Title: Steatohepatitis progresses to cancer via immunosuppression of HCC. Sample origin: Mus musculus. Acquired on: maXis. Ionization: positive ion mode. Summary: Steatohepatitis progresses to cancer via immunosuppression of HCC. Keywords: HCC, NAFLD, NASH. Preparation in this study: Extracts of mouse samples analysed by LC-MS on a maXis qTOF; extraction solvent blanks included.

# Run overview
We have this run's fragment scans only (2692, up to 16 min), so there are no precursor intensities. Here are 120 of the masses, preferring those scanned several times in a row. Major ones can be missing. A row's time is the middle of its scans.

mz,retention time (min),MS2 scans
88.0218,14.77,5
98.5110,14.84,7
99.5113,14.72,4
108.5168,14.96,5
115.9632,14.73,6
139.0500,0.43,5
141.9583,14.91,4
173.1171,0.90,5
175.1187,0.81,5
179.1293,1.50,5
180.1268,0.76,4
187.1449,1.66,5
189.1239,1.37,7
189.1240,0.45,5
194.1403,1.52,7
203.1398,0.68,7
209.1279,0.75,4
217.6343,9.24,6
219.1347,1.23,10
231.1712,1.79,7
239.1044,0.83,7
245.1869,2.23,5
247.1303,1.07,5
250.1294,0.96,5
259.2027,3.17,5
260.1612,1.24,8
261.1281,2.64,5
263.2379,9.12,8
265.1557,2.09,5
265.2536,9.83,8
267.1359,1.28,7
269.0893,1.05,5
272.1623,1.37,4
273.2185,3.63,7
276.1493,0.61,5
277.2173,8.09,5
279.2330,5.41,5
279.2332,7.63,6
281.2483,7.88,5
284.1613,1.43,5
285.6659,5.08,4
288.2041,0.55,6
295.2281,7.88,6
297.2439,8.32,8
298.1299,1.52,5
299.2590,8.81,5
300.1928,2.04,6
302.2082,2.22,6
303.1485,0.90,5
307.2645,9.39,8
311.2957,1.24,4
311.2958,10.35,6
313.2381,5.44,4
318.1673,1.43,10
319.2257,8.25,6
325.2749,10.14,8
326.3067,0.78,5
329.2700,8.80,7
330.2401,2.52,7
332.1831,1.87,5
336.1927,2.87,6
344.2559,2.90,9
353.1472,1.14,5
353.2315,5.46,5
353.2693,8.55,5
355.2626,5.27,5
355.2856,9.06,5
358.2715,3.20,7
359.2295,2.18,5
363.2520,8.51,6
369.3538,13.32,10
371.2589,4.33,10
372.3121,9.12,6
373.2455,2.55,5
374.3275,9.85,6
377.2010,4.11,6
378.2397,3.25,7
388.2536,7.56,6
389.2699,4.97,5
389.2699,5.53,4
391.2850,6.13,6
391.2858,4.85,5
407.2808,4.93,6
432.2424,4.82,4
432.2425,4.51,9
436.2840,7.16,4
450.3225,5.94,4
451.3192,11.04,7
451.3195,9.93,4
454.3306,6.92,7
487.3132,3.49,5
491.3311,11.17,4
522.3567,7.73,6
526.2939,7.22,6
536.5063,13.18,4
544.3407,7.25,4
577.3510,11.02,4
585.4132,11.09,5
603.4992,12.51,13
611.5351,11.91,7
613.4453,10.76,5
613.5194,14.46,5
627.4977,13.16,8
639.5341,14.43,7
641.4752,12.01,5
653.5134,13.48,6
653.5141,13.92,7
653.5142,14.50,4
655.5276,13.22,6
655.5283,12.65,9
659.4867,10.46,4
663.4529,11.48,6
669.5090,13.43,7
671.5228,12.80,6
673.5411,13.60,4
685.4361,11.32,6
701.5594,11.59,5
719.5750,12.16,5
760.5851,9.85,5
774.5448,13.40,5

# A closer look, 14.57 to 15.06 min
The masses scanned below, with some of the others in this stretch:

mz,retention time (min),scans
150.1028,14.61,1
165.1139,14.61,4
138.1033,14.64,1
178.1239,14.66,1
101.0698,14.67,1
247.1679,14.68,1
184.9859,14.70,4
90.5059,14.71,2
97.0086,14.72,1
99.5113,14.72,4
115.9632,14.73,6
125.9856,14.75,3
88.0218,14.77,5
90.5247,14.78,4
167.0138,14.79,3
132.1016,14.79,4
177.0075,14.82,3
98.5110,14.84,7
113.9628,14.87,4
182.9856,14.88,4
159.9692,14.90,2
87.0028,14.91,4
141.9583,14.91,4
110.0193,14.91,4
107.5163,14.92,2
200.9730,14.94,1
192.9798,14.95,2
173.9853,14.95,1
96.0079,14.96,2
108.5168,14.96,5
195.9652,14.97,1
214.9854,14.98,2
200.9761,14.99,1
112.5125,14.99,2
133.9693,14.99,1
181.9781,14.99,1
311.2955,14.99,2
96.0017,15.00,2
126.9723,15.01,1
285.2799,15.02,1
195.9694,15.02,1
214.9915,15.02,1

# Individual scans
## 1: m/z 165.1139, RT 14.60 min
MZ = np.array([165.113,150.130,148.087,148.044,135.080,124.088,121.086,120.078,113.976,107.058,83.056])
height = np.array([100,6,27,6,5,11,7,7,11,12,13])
Ion formula probably C8H13N4+. A better scan would help confirm this.

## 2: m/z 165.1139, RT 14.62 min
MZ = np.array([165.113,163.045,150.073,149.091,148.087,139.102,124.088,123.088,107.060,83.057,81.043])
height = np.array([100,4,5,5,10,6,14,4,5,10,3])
Ion formula probably C8H13N4+. A better scan would help confirm this.

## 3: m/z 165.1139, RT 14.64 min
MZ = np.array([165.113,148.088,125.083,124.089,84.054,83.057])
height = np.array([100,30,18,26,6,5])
Ion formula probably C8H13N4+. A better scan would help confirm this.

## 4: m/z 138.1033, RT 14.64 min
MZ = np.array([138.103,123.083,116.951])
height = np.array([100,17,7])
Ion formula probably C7H12N3+. A better scan would help confirm this.

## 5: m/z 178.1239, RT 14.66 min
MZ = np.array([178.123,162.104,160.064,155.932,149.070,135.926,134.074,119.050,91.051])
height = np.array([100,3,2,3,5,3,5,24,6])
Ion formula probably C11H16NO+. Confidence 0.72.
Fragment ions: 119.050: C8H7O+; 162.104: C11H14O+•; 178.123: precursor

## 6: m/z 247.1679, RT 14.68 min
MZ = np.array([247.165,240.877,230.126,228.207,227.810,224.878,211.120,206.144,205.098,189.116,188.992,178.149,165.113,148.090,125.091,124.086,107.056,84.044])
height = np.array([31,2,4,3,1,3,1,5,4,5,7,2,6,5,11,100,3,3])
Composition C12H19N6+; not identified further. A better scan would help confirm this. Confidence 0.96.
Fragment ions: 124.086: C6H10N3+; 165.113: C8H13N4+; 247.165: precursor

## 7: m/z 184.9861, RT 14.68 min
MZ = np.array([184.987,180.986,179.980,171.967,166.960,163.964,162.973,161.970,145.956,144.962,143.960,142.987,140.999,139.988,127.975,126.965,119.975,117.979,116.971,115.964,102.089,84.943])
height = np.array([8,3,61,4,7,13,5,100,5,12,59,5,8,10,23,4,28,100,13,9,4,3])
Reads as inorganic or metal-containing ion. Confidence 0.80.

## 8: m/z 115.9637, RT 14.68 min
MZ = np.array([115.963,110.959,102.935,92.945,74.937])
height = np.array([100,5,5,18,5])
Reads as inorganic or metal-containing ion. Confidence 0.80.

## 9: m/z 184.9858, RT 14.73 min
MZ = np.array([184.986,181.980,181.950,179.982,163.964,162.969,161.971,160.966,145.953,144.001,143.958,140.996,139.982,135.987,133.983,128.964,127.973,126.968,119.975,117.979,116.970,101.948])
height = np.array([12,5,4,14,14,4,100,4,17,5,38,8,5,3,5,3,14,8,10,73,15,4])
Reads as inorganic or metal-containing ion. Confidence 0.80.

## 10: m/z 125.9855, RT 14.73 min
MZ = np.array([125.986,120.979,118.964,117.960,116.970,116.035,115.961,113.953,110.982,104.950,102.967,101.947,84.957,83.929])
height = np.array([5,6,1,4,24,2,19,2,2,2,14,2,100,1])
Reads as inorganic or metal-containing ion. Confidence 0.80.

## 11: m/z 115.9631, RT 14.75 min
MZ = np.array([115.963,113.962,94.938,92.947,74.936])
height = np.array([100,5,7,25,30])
Reads as inorganic or metal-containing ion. Confidence 0.80.

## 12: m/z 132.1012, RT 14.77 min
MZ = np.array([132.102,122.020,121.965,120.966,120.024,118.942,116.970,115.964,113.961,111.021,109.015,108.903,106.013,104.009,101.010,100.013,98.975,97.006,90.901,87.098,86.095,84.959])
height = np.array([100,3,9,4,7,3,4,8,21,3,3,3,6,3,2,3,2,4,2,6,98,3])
Composition C6H14NO2+; not identified further. A better scan would help confirm this.

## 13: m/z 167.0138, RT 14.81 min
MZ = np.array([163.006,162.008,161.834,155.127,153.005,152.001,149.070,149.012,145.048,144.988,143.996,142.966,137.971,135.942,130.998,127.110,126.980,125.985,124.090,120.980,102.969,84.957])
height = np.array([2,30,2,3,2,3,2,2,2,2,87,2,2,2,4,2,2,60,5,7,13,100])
Reads as inorganic or metal-containing ion. Confidence 0.80.

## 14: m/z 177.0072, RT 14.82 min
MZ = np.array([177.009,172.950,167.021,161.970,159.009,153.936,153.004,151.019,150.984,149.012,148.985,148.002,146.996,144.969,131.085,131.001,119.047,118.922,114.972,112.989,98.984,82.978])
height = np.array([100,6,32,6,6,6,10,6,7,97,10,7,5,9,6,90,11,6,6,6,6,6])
Reads as metal adduct ion. A better scan would help confirm this. Confidence 0.95.

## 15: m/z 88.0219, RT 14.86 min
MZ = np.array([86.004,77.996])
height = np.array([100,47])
Composition C3H6NS+; not identified further. A better scan would help confirm this.

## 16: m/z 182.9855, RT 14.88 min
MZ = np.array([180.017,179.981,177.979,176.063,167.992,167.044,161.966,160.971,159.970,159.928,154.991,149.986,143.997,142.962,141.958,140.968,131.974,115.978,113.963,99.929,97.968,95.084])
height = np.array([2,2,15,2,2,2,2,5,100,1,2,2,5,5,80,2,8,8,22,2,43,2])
Reads as inorganic or metal-containing ion. Confidence 0.80.

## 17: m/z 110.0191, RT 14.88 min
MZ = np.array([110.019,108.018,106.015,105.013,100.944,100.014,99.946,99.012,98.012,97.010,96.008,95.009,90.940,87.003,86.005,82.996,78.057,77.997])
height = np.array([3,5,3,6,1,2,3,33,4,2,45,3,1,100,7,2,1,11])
Reads as inorganic or metal-containing ion. Confidence 0.81.

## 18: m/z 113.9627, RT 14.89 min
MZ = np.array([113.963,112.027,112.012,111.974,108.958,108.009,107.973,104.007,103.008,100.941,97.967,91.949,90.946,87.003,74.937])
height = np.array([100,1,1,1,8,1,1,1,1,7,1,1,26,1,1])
Reads as iron adduct ion (FeC2H4NO+). A better scan would help confirm this. Confidence 0.78.

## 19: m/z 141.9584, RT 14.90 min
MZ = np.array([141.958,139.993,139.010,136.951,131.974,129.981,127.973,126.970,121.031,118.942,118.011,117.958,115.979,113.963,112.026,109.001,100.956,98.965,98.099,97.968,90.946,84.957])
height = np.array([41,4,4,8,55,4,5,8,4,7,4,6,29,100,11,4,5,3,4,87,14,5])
Reads as inorganic or metal-containing ion. Confidence 0.80.

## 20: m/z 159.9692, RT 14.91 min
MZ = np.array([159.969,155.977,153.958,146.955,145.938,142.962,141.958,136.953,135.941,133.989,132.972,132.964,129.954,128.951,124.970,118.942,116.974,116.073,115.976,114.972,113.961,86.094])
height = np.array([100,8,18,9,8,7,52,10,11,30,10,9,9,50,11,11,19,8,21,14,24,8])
Ion formula probably C4H2NO4S+. A better scan would help confirm this.

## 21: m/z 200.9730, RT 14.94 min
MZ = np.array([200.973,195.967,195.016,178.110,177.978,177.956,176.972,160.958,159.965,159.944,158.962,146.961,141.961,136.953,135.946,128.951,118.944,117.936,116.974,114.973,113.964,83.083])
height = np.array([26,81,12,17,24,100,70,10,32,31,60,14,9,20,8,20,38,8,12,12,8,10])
Reads as inorganic or metal-containing ion. Confidence 0.80.

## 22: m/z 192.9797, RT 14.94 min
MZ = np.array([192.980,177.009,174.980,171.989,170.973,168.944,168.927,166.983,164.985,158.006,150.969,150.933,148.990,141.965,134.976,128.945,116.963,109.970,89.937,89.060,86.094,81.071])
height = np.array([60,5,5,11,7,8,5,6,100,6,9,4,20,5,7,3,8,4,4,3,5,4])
Reads as inorganic or metal-containing ion. A better scan would help confirm this. Confidence 0.78.

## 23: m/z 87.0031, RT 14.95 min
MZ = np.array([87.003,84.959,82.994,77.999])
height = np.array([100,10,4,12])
Reads as inorganic or metal-containing ion. A better scan would help confirm this. Confidence 0.72.

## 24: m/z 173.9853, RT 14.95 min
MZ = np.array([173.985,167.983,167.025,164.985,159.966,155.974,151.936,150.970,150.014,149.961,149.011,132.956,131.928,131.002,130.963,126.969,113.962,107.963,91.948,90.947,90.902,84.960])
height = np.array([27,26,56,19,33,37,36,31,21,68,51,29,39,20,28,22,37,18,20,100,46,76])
Reads as inorganic or metal-containing ion. A better scan would help confirm this. Confidence 0.78.

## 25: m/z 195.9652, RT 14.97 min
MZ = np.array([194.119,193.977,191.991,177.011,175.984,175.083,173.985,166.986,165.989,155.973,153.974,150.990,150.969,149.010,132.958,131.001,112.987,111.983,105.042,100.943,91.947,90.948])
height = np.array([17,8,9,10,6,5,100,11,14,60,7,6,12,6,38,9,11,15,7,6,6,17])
Reads as inorganic or metal-containing ion. A better scan would help confirm this. Confidence 0.78.

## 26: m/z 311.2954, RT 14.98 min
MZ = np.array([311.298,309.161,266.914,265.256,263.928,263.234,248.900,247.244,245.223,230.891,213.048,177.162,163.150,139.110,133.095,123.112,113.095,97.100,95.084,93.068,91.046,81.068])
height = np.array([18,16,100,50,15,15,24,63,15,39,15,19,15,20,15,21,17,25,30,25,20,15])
Ion formula probably C20H39O2+. Much of the strong signal is not assigned to this ion.

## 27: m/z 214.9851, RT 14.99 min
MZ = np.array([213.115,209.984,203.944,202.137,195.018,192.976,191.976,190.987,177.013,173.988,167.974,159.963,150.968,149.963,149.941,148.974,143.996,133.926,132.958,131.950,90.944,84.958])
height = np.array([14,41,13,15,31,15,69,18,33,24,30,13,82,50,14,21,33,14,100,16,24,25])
Reads as inorganic or metal-containing ion. A better scan would help confirm this. Confidence 0.72.

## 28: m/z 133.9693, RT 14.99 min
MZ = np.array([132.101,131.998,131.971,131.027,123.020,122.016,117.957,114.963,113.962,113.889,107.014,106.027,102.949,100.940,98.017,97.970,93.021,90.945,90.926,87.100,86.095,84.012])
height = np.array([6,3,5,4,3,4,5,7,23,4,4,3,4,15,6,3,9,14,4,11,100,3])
Neutral losses: HF to 113.962.

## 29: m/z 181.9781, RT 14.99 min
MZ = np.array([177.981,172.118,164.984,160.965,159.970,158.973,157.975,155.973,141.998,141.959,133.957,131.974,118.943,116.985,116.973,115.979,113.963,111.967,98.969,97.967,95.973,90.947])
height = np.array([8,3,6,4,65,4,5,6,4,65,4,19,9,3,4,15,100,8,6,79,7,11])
Reads as inorganic or metal-containing ion. Confidence 0.80.

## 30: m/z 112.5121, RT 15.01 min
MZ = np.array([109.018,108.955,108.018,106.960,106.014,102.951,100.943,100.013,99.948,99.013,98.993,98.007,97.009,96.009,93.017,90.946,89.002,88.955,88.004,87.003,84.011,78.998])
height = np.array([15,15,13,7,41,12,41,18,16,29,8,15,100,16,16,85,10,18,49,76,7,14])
Unknown.

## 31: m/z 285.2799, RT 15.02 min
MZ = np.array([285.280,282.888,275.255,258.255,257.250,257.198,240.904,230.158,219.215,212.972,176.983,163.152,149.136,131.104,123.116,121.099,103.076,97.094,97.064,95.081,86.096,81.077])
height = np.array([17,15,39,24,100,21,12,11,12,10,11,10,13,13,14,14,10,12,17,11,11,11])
By mass alone: 103.076 C5H11O2+.

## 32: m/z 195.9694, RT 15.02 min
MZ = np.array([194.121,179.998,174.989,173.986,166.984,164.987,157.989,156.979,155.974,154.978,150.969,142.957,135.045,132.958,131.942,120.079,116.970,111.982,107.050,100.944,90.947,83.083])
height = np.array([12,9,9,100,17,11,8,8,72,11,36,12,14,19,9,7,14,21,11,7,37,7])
Reads as inorganic or metal-containing ion. A better scan would help confirm this. Confidence 0.78.

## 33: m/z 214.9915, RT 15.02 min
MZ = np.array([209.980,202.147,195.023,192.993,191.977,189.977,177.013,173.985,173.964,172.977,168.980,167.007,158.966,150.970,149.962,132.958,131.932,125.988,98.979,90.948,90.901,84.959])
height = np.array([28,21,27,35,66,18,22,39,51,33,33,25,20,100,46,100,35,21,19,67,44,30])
Reads as inorganic or metal-containing ion. A better scan would help confirm this. Confidence 0.74.

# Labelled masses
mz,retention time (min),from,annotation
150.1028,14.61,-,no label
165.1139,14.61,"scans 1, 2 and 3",tentatively C8H13N4+
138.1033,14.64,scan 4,tentatively C7H12N3+
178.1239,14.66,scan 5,tentatively C11H16NO+
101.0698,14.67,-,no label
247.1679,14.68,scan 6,probably C12H19N6+
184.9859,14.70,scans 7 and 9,probably an inorganic or metal-containing ion
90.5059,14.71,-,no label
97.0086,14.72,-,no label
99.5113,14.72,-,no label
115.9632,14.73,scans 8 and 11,probably an inorganic or metal-containing ion
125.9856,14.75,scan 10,probably an inorganic or metal-containing ion
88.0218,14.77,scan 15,probably C3H6NS+
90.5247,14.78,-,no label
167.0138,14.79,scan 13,probably an inorganic or metal-containing ion
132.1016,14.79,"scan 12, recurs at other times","probably C6H14NO2+ (perhaps background, or a peak's tail)"
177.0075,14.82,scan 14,probably a metal adduct ion
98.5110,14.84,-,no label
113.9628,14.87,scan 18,probably an iron adduct ion
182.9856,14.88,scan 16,probably an inorganic or metal-containing ion
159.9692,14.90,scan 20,tentatively C4H2NO4S+
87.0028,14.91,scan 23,probably an inorganic or metal-containing ion
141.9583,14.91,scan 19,probably an inorganic or metal-containing ion
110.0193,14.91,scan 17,probably an inorganic or metal-containing ion
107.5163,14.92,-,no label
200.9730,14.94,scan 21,probably an inorganic or metal-containing ion
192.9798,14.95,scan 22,probably an inorganic or metal-containing ion
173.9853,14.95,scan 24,probably an inorganic or metal-containing ion
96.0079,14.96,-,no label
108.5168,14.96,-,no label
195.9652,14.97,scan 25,probably an inorganic or metal-containing ion
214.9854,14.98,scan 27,probably an inorganic or metal-containing ion
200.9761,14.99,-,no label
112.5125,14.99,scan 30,no label
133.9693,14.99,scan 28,no label
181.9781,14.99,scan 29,probably an inorganic or metal-containing ion
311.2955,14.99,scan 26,tentatively C20H39O2+ (the spectrum may be mixed)
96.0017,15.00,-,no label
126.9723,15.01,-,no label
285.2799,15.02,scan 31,no label
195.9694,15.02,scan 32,probably an inorganic or metal-containing ion
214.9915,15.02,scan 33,probably an inorganic or metal-containing ion